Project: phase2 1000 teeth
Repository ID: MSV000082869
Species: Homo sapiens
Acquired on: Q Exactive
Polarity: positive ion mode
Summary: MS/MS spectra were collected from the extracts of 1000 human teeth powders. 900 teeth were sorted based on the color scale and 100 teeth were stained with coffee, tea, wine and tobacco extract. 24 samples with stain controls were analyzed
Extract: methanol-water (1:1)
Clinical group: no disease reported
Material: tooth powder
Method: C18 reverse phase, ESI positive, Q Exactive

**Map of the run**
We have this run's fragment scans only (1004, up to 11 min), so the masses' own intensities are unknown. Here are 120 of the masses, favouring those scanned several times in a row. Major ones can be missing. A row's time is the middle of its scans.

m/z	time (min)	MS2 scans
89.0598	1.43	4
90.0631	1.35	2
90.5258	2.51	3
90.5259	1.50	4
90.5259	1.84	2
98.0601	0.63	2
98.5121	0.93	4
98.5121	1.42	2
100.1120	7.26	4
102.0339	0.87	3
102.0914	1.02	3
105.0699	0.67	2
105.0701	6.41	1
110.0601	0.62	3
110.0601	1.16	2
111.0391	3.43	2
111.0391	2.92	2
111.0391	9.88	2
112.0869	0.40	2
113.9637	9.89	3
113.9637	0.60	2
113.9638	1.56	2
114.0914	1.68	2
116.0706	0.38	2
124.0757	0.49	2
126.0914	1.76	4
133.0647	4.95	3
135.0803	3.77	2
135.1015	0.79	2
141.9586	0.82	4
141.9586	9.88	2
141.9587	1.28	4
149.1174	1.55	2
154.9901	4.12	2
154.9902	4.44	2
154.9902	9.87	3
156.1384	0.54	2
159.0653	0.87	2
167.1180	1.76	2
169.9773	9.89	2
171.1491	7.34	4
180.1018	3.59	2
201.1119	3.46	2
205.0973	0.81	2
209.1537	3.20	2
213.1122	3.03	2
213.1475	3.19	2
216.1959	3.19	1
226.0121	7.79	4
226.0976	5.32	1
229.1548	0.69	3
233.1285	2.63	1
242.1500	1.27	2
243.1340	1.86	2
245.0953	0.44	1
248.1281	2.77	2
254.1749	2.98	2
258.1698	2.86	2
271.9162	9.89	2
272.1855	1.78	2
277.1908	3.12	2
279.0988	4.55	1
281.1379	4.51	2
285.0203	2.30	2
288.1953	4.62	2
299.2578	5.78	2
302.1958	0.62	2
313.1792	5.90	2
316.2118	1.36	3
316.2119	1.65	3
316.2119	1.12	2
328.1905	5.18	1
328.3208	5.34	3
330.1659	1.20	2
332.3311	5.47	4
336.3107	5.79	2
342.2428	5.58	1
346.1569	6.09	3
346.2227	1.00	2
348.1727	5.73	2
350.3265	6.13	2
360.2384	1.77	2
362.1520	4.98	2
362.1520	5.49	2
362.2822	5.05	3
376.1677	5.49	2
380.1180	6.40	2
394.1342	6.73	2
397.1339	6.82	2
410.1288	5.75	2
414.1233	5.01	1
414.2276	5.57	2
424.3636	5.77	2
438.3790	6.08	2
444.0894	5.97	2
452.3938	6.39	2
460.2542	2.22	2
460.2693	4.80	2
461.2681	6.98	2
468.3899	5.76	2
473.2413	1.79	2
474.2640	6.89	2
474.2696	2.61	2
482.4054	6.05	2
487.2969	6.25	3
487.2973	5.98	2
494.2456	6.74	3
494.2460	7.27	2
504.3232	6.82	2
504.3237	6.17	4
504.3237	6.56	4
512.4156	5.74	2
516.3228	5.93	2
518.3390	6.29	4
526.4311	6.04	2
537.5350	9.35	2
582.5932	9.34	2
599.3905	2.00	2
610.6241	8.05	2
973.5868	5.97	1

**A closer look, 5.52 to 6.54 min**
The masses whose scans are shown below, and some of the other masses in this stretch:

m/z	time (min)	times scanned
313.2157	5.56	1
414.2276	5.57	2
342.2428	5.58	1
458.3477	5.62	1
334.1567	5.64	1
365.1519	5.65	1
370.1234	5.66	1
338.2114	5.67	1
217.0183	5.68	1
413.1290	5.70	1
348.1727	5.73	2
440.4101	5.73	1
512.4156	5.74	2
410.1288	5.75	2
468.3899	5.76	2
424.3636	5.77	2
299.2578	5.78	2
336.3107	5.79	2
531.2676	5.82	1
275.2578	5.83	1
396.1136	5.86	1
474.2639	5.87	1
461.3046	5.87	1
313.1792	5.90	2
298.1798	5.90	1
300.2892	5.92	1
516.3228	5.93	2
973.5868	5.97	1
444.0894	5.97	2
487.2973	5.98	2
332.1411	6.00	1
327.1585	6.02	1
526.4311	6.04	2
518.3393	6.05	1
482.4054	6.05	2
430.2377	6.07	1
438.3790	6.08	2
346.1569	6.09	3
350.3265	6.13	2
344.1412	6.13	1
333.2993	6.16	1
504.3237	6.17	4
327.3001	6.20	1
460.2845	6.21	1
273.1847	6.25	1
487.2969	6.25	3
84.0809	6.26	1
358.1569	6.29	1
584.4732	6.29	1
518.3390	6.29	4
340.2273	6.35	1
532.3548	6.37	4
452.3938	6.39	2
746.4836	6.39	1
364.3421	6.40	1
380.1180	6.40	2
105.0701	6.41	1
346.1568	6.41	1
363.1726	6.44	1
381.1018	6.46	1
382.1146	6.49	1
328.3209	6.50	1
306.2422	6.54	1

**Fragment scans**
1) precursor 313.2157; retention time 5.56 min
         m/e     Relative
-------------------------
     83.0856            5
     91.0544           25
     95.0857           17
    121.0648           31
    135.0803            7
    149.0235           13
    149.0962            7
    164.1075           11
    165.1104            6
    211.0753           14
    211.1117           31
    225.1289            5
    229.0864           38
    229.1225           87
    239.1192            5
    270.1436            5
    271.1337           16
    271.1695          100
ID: The ion is C21H29O2+.
Annotated peaks:
83.0856: C6H11+
91.0544: C7H7+
95.0857: C7H11+
121.0648: C8H9O+
135.0803: C9H11O+
149.0962: C10H13O+
211.1117: C15H15O+
229.1225: C15H17O2+ (loss of C6H12)
271.1695: C18H23O2+ (loss of C3H6)

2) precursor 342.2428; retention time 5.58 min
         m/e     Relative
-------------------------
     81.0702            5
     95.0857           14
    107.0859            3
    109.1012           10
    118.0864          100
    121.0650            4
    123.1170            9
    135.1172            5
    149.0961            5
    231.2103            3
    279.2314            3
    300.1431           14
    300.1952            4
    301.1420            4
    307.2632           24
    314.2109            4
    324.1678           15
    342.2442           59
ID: Tentative composition C22H32NO2+.
Annotated peaks:
81.0702: C6H9+
95.0857: C7H11+
109.1012: C8H13+
118.0864: C5H12NO2+
123.1170: C9H15+
135.1172: C10H15+
149.0961: C10H13O+
300.1952: C19H26NO2+ (loss of C3H6)
314.2109: C20H28NO2+ (loss of C2H4)
342.2442: C22H32NO2+ precursor
Structure candidates for C22H31NO2 [M+H]+, most likely first:
CNC1=CC(=O)C(CC2(C)C(C)CCC3(C)C(C)=CCCC32)=CC1=O 0.14
CNC1=CC(=O)C=C(CC2(C)C(C)CCC3(C)C(C)=CCCC32)C1=O 0.13
18-Methylaminoarenarone, C=C1CCCC2C1(C)CCC(C)C2(C)CC1=CC(=O)C=C(NC)C1=O 0.07
19-Methylaminoarenarone, C=C1CCCC2C1(C)CCC(C)C2(C)CC1=CC(=O)C(NC)=CC1=O 0.06
other 0.60

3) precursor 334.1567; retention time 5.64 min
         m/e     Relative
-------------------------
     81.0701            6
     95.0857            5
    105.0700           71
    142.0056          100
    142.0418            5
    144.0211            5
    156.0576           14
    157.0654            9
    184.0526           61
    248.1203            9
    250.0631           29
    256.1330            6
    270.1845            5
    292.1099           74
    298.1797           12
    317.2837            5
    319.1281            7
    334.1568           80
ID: Likely formula C19H24ClNO2 ([M+H]+, ion C19H25ClNO2+).
Annotated peaks:
81.0701: C6H9+
95.0857: C7H11+
105.0700: C8H9+
142.0056: C6H5ClNO+
142.0418: C7H9ClN+
144.0211: C6H7ClNO+
156.0576: C8H11ClN+
157.0654: C11H9O+
184.0526: C9H11ClNO+
248.1203: C15H19ClN+ (loss of C4H6O2)
250.0631: C13H13ClNO2+ (loss of C6H12)
256.1330: C16H18NO2+ (loss of C3H7Cl)
270.1845: C18H24NO+ (loss of CHClO)
292.1099: C16H19ClNO2+ (loss of C3H6)
298.1797: C19H24NO2+ (loss of HCl)
334.1568: C19H25ClNO2+ precursor

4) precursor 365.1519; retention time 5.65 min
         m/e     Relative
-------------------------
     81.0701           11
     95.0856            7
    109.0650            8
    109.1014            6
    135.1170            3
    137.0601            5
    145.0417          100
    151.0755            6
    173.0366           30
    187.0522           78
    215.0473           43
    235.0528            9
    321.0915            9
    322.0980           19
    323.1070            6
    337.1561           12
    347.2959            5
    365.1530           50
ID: Low-mass fragments fit 137.0601 C8H9O2+, 109.1014 C8H13+, 109.0650 C7H9O+, 95.0856 C7H11+, 81.0701 C6H9+. Ranked ion formulas (unconfirmed): C19H26O5P+, score 0.18. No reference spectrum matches.

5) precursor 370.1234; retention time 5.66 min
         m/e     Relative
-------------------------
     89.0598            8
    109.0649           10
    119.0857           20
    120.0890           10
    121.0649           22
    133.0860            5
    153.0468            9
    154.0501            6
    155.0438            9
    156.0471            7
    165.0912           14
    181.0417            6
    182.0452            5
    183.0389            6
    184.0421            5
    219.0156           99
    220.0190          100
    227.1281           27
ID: Best formula C16H20FN3O4S as [M+H]+; not identified further.
Annotated peaks:
109.0649: C7H9O+
119.0857: C9H11+
121.0649: C8H9O+
153.0468: C7H6FN2O+
156.0471: C7H10NOS+
165.0912: C10H13O2+
181.0417: C8H6FN2O2+
182.0452: C8H8NO4+
183.0389: C8H8FN2S+
184.0421: C8H10NO2S+
219.0156: C11H6FNOS+•
220.0190: C6H7FN3O3S+
227.1281: C12H19O4+

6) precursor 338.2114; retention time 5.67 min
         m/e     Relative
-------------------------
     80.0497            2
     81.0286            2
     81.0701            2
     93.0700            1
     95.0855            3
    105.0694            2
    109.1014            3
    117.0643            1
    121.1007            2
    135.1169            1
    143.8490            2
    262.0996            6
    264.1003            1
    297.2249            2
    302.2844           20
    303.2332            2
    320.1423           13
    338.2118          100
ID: Tentative composition C22H28NO2+. This ion alone may not settle the call.

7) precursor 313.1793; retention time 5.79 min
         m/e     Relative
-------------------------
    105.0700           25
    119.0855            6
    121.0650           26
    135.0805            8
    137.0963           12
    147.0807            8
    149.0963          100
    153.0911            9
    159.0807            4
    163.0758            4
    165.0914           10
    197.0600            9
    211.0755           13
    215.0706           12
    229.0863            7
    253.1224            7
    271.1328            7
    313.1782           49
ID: Tentative composition C20H25O3+.
Annotated peaks:
105.0700: C8H9+
119.0855: C9H11+
121.0650: C8H9O+
135.0805: C9H11O+
137.0963: C9H13O+
147.0807: C10H11O+
149.0963: C10H13O+
153.0911: C9H13O2+
165.0914: C10H13O2+
197.0600: C13H9O2+
211.0755: C14H11O2+
215.0706: C13H11O3+ (loss of C7H14)
229.0863: C14H13O3+ (loss of C6H12)
253.1224: C17H17O2+ (loss of C3H8O)
271.1328: C17H19O3+ (loss of C3H6)
313.1782: C20H25O3+ precursor

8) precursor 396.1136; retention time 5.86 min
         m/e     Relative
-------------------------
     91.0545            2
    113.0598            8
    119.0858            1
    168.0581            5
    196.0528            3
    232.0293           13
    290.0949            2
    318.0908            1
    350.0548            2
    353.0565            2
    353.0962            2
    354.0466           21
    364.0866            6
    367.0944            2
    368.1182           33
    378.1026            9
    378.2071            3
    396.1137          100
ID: Neutral losses: H2O to 378.1026, CO to 368.1182, CH4O to 364.0866. Low-mass fragments fit 113.0598 C6H9O2+, 91.0545 C7H7+. No formula scored well. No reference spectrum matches.

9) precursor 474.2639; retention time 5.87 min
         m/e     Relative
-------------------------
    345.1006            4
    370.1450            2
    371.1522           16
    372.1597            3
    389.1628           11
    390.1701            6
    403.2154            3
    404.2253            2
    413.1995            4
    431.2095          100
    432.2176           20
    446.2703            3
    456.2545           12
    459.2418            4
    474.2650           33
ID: Tentative composition C30H36NO4+.
Annotated peaks:
371.1522: C24H21NO3+•
389.1628: C24H23NO4+•
390.1701: C24H24NO4+ (loss of C6H12)
431.2095: C27H29NO4+•
432.2176: C27H30NO4+ (loss of C3H6)
456.2545: C30H34NO3+ (loss of H2O)
474.2650: C30H36NO4+ precursor

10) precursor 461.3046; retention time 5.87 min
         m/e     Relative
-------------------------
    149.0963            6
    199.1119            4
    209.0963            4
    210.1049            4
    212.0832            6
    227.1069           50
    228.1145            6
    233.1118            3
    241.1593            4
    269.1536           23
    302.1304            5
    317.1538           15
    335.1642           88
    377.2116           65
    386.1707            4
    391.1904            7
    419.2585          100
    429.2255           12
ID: Likely formula C31H40O3 ([M+H]+, ion C31H41O3+).
Annotated peaks:
149.0963: C10H13O+
199.1119: C14H15O+
227.1069: C15H15O2+
269.1536: C18H21O2+
317.1538: C22H21O2+
335.1642: C22H23O3+
377.2116: C25H29O3+ (loss of C6H12)
419.2585: C28H35O3+ (loss of C3H6)

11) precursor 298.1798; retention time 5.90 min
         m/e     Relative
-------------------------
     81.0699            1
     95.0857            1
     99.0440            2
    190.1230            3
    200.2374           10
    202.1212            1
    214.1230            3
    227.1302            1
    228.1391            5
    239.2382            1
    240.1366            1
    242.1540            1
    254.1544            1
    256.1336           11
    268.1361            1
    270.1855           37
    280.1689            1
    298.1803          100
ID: The ion is C19H24NO2+.
Annotated peaks:
99.0440: C5H7O2+
190.1230: C12H16NO+
214.1230: C14H16NO+ (loss of C5H8O)
228.1391: C15H18NO+ (loss of C4H6O)
256.1336: C16H18NO2+ (loss of C3H6)
270.1855: C18H24NO+ (loss of CO)
298.1803: C19H24NO2+ precursor
Structure candidates for C19H23NO2 [M+H]+, most likely first:
Pyromyxone A, CC(C)C1CC(=O)C2=C3NC(=O)C4=C3C(C)(CC=C21)CCC4 0.09
Cc1c(C(C)C)c(=O)oc2c3c4c(cc12)CCCN4CCC3 0.03
Cc1cc(=O)oc2c3c4c(c(C(C)C)c12)CCCN4CCC3 0.03
other 0.85

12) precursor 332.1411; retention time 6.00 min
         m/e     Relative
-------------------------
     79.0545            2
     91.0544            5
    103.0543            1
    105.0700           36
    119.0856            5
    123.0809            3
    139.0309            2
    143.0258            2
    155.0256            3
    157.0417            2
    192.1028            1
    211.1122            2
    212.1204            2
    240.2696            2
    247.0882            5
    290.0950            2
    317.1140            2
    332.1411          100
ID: Ranked ion formulas (unconfirmed): C19H23ClNO2+, score 0.55; C18H23NO3P+, score 0.43. If right, neutral C19H22ClNO2, [M+H]+. If C19H23ClNO2+: peaks explained: 290.0950 C16H17ClNO2+, 247.0882 C15H16ClO+, 212.1204 C12H19ClN+, 211.1122 C15H15O+, 157.0417 C8H10ClO+, 155.0256 C8H8ClO+, 143.0258 C7H8ClO+, 139.0309 C8H8Cl+, 123.0809 C8H11O+, 119.0856 C9H11+, 105.0700 C8H9+, 91.0544 C7H7+, 79.0545 C6H7+. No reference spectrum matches.

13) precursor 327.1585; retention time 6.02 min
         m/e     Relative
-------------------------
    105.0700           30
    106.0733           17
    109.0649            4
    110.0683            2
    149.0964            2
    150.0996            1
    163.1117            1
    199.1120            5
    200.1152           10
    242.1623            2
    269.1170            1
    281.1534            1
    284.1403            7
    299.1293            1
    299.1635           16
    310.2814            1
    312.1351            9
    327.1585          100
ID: Neutral losses: CO to 299.1635. Low-mass fragments fit 149.0964 C10H13O+, 109.0649 C7H9O+, 105.0700 C8H9+. Ranked ion formulas (unconfirmed): C12H27N2O6S+, score 0.25. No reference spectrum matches.

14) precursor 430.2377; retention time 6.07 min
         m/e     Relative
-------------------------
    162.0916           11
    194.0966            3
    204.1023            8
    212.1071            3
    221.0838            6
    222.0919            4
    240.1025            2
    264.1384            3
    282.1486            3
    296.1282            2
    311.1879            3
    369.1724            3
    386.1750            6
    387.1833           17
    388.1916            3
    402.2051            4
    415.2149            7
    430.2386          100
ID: Likely formula C28H31NO3 ([M+H]+, ion C28H32NO3+).
Annotated peaks:
162.0916: C10H12NO+
194.0966: C14H12N+
204.1023: C12H14NO2+
212.1071: C14H14NO+
221.0838: C15H11NO+•
222.0919: C15H12NO+
240.1025: C15H14NO2+
264.1384: C18H18NO+
282.1486: C18H20NO2+
296.1282: C18H18NO3+
311.1879: C20H25NO2+•
369.1724: C25H23NO2+•
386.1750: C25H24NO3+ (loss of C3H8)
387.1833: C25H25NO3+•
388.1916: C25H26NO3+ (loss of C3H6)
402.2051: C26H28NO3+ (loss of C2H4)
415.2149: C27H29NO3+•
430.2386: C28H32NO3+ precursor

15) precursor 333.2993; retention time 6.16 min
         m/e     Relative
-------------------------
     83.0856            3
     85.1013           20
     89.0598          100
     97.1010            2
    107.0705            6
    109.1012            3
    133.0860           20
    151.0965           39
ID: The ion is C19H41O4+. Class: Organooxygen compounds.
Annotated peaks:
85.1013: C6H13+
107.0705: C4H11O3+
151.0965: C6H15O4+

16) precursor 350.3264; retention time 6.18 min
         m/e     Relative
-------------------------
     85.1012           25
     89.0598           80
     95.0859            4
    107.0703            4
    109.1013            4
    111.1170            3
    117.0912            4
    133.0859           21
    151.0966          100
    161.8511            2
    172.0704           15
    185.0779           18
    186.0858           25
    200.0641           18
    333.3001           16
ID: Likely 2-[2-(2-tridecoxyethoxy)ethoxy]ethanol, CCCCCCCCCCCCCOCCOCCOCCO or a close isomer (C19H40O4, [M+NH4]+). Class: Organooxygen compounds.
Annotated peaks:
85.1012: C6H13+
107.0703: C4H11O3+
109.1013: C8H13+
151.0966: C6H15O4+
333.3001: C19H41O4+ (loss of NH3)

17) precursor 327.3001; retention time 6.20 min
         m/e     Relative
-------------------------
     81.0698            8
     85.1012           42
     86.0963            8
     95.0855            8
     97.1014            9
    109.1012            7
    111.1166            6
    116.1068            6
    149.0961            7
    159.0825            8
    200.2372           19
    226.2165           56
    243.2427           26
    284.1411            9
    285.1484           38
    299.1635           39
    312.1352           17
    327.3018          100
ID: Tentative composition C19H39N2O2+.
Annotated peaks:
81.0698: C6H9+
85.1012: C6H13+
86.0963: C5H12N+
95.0855: C7H11+
97.1014: C7H13+
109.1012: C8H13+
111.1166: C8H15+
116.1068: C6H14NO+
149.0961: C10H13O+
200.2372: C13H30N+
226.2165: C14H28NO+
243.2427: C14H31N2O+ (loss of C5H8O)
327.3018: C19H39N2O2+ precursor

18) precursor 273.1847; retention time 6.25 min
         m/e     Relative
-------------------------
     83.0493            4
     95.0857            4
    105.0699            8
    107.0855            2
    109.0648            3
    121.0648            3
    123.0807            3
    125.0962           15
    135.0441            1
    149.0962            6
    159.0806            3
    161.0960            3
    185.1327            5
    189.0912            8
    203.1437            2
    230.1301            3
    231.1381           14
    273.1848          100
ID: The ion is C18H25O2+.
Annotated peaks:
83.0493: C5H7O+
95.0857: C7H11+
105.0699: C8H9+
107.0855: C8H11+
109.0648: C7H9O+
121.0648: C8H9O+
123.0807: C8H11O+
125.0962: C8H13O+
135.0441: C8H7O2+
149.0962: C10H13O+
159.0806: C11H11O+
161.0960: C11H13O+
185.1327: C14H17+ (loss of C4H8O2)
189.0912: C12H13O2+ (loss of C6H12)
203.1437: C14H19O+ (loss of C4H6O)
230.1301: C15H18O2+•
231.1381: C15H19O2+ (loss of C3H6)
273.1848: C18H25O2+ precursor

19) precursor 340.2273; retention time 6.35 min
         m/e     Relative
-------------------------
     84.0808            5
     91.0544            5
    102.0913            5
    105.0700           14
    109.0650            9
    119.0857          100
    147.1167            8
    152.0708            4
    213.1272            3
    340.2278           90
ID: The ion is C22H30NO2+.
Annotated peaks:
84.0808: C5H10N+
91.0544: C7H7+
102.0913: C5H12NO+
105.0700: C8H9+
109.0650: C7H9O+
119.0857: C9H11+
147.1167: C11H15+
340.2278: C22H30NO2+ precursor

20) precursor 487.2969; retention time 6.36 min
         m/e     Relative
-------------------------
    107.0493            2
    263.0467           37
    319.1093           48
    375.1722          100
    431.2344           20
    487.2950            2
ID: Tentatively CC(C)(C)c1cc2c(c(C(C)(C)C)c1)OP(=O)(O)Oc1c(cc(C(C)(C)C)cc1C(C)(C)C)C2 (C29H43O4P, [M+H]+). Class: Organic phosphoric acids and derivatives.
Annotated peaks:
263.0467: C13H12O4P+
319.1093: C17H20O4P+
375.1722: C21H28O4P+
431.2344: C25H36O4P+ (loss of C4H8)
487.2950: C29H44O4P+ precursor
Structure candidates for C29H43O4P [M+H]+, most likely first:
CC(C)(C)c1cc2c(c(C(C)(C)C)c1)OP(=O)(O)Oc1c(cc(C(C)(C)C)cc1C(C)(C)C)C2 0.54
CC(C)(C)c1ccc2c(C(C)(C)C)c1Cc1c(C(C)(C)C)ccc(c1C(C)(C)C)OP(=O)(O)O2 0.04
COP1(=O)Oc2c(cc(C(C)(C)C)cc2C(C)(C)C)-c2cc(C(C)(C)C)cc(C(C)(C)C)c2O1 0.04
CC(C)(C)c1cc2c(c(C(C)(C)C)c1)Cc1c(cc(C(C)(C)C)cc1C(C)(C)C)OP(=O)(O)O2 0.04
other 0.34

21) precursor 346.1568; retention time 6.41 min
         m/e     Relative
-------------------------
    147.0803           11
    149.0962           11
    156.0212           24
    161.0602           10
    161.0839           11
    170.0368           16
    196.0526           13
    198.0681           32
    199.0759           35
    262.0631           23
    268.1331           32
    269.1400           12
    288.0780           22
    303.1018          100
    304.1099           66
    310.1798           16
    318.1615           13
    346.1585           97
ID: Likely formula C20H24ClNO2 ([M+H]+, ion C20H25ClNO2+).
Annotated peaks:
147.0803: C10H11O+
149.0962: C10H13O+
156.0212: C7H7ClNO+
161.0602: C10H9O2+
161.0839: C10H11NO+•
170.0368: C8H9ClNO+
196.0526: C10H11ClNO+
198.0681: C10H13ClNO+
199.0759: C13H11O2+
262.0631: C14H13ClNO2+ (loss of C6H12)
268.1331: C17H18NO2+ (loss of C3H7Cl)
288.0780: C16H15ClNO2+ (loss of C4H10)
303.1018: C17H18ClNO2+•
304.1099: C17H19ClNO2+ (loss of C3H6)
310.1798: C20H24NO2+ (loss of HCl)
318.1615: C19H25ClNO+ (loss of CO)
346.1585: C20H25ClNO2+ precursor

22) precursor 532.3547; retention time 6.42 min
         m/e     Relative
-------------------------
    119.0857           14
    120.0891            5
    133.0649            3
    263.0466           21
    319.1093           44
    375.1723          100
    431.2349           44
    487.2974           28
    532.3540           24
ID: Neutral losses: C2H7N to 487.2974. Ranked ion formulas (unconfirmed): C31H51NO4P+, score 0.83. If right, neutral C31H50NO4P, [M+H]+. If C31H51NO4P+: peaks explained: 487.2974 C29H44O4P+, 431.2349 C25H36O4P+, 375.1723 C21H28O4P+, 319.1093 C17H20O4P+, 263.0466 C13H12O4P+, 119.0857 C9H11+. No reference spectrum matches.

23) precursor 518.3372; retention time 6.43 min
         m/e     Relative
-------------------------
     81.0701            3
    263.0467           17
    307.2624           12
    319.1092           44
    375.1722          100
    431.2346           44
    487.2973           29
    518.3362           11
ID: Ranked ion formulas (unconfirmed): C32H44N3O3+, score 0.34; C30H49NO4P+, score 0.10. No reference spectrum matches.

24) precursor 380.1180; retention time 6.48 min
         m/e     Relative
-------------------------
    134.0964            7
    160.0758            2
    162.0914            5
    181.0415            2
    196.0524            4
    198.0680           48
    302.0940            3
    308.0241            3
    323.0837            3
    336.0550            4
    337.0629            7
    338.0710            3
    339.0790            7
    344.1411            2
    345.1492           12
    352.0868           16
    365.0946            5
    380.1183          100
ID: Neutral losses: C2H4 to 352.0868. Ranked ion formulas (unconfirmed): C20H24Cl2NO2+, score 0.73. If right, neutral C20H23Cl2NO2, [M+H]+. If C20H24Cl2NO2+: peaks explained: 352.0868 C18H20Cl2NO2+, 344.1411 C20H23ClNO2+, 338.0710 C17H18Cl2NO2+, 336.0550 C17H16Cl2NO2+, 308.0241 C15H12Cl2NO2+, 302.0940 C17H17ClNO2+, 198.0680 C10H13ClNO+, 196.0524 C10H11ClNO+, 162.0914 C10H12NO+, 134.0964 C9H12N+. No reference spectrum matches.

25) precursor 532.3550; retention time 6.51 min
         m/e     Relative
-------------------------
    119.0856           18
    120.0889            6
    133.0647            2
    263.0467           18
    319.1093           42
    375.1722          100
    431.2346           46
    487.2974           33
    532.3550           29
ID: Neutral losses: C2H7N to 487.2974. Ranked ion formulas (unconfirmed): C31H51NO4P+, score 0.62. If right, neutral C31H50NO4P, [M+H]+. If C31H51NO4P+: fragment formulas: 487.2974 C29H44O4P+, 431.2346 C25H36O4P+, 375.1722 C21H28O4P+, 319.1093 C17H20O4P+, 263.0467 C13H12O4P+, 119.0856 C9H11+. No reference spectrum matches.

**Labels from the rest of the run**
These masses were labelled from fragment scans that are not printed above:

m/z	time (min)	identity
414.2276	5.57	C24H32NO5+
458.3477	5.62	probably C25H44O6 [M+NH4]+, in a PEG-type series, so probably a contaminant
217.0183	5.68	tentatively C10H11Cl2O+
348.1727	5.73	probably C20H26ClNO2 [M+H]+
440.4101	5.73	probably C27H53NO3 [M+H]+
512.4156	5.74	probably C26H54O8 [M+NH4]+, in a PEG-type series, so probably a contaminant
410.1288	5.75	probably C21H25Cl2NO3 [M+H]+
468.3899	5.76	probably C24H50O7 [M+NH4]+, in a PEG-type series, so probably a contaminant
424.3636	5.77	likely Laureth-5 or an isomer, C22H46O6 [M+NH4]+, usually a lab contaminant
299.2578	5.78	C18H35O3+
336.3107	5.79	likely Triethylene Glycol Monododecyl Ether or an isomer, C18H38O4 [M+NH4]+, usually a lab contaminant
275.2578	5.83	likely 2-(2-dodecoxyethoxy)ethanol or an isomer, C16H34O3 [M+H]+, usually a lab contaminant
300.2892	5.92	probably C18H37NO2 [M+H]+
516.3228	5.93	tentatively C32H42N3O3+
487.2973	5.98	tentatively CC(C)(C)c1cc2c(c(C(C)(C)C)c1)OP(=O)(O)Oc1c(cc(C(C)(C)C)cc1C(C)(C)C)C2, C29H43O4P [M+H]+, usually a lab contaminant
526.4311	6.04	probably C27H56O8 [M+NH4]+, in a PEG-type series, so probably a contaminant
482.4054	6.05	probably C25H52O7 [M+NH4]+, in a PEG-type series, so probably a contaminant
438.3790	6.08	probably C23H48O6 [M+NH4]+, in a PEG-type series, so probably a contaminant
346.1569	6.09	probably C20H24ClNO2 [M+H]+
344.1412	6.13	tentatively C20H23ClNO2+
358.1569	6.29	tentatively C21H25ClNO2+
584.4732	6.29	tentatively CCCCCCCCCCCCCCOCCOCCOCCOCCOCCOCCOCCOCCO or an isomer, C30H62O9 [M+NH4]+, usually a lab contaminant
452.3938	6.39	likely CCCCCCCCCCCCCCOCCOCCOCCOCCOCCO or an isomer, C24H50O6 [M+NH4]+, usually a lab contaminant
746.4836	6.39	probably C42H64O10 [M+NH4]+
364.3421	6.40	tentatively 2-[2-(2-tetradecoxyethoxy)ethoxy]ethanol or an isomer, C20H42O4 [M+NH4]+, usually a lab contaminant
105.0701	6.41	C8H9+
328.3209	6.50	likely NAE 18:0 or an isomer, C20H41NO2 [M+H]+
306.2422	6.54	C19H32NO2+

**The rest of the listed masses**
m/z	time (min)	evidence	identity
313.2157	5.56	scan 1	C21H29O2+
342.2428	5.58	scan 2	tentatively C22H32NO2+
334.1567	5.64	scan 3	probably C19H24ClNO2 [M+H]+
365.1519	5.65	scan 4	unknown
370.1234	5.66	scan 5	probably C16H20FN3O4S [M+H]+
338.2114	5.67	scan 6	tentatively C22H28NO2+
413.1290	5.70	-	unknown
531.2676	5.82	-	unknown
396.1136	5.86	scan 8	unknown
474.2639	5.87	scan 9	tentatively C30H36NO4+
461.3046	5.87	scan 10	probably C31H40O3 [M+H]+
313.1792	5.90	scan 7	tentatively C20H25O3+
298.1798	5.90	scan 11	C19H24NO2+
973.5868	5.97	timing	probably [2M+H]+ of the molecule that gives 487.2973 (C29H43O4P), usually a lab contaminant
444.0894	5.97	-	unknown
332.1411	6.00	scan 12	unknown
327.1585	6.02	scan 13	unknown
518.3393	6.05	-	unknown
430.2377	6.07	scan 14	probably C28H31NO3 [M+H]+
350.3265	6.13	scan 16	likely 2-[2-(2-tridecoxyethoxy)ethoxy]ethanol or an isomer, C19H40O4 [M+NH4]+, usually a lab contaminant
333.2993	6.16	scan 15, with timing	probably [M+H]+ of the molecule that gives 350.3265 (likely 2-[2-(2-tridecoxyethoxy)ethoxy]ethanol or an isomer), usually a lab contaminant
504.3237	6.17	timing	probably [M+NH4]+ of the molecule that gives 487.2969 (C29H43O4P), usually a lab contaminant
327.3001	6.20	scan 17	tentatively C19H39N2O2+
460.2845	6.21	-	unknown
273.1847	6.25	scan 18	C18H25O2+
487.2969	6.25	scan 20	tentatively CC(C)(C)c1cc2c(c(C(C)(C)C)c1)OP(=O)(O)Oc1c(cc(C(C)(C)C)cc1C(C)(C)C)C2, C29H43O4P [M+H]+, usually a lab contaminant
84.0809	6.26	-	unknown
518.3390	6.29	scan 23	unknown
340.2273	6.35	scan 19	C22H30NO2+
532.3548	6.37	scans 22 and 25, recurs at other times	unknown (perhaps background, or a peak's tail)
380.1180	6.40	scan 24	unknown
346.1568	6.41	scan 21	probably C20H24ClNO2 [M+H]+
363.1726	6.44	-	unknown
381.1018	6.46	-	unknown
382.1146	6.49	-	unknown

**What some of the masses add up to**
- At 5.98 min, 2 masses probably come from one molecule, tentatively CC(C)(C)c1cc2c(c(C(C)(C)C)c1)OP(=O)(O)Oc1c(cc(C(C)(C)C)cc1C(C)(C)C)C2 (C29H43O4P), usually a lab contaminant: 487.2973 [M+H]+ and 973.5868 [2M+H]+.
- At 6.13 min, 2 masses probably come from one molecule, likely 2-[2-(2-tridecoxyethoxy)ethoxy]ethanol or an isomer (C19H40O4), usually a lab contaminant: 350.3265 [M+NH4]+ and 333.2993 [M+H]+.
- At 6.25 min, 2 masses probably come from one molecule, tentatively CC(C)(C)c1cc2c(c(C(C)(C)C)c1)OP(=O)(O)Oc1c(cc(C(C)(C)C)cc1C(C)(C)C)C2 (C29H43O4P), usually a lab contaminant: 487.2969 [M+H]+ and 504.3237 [M+NH4]+.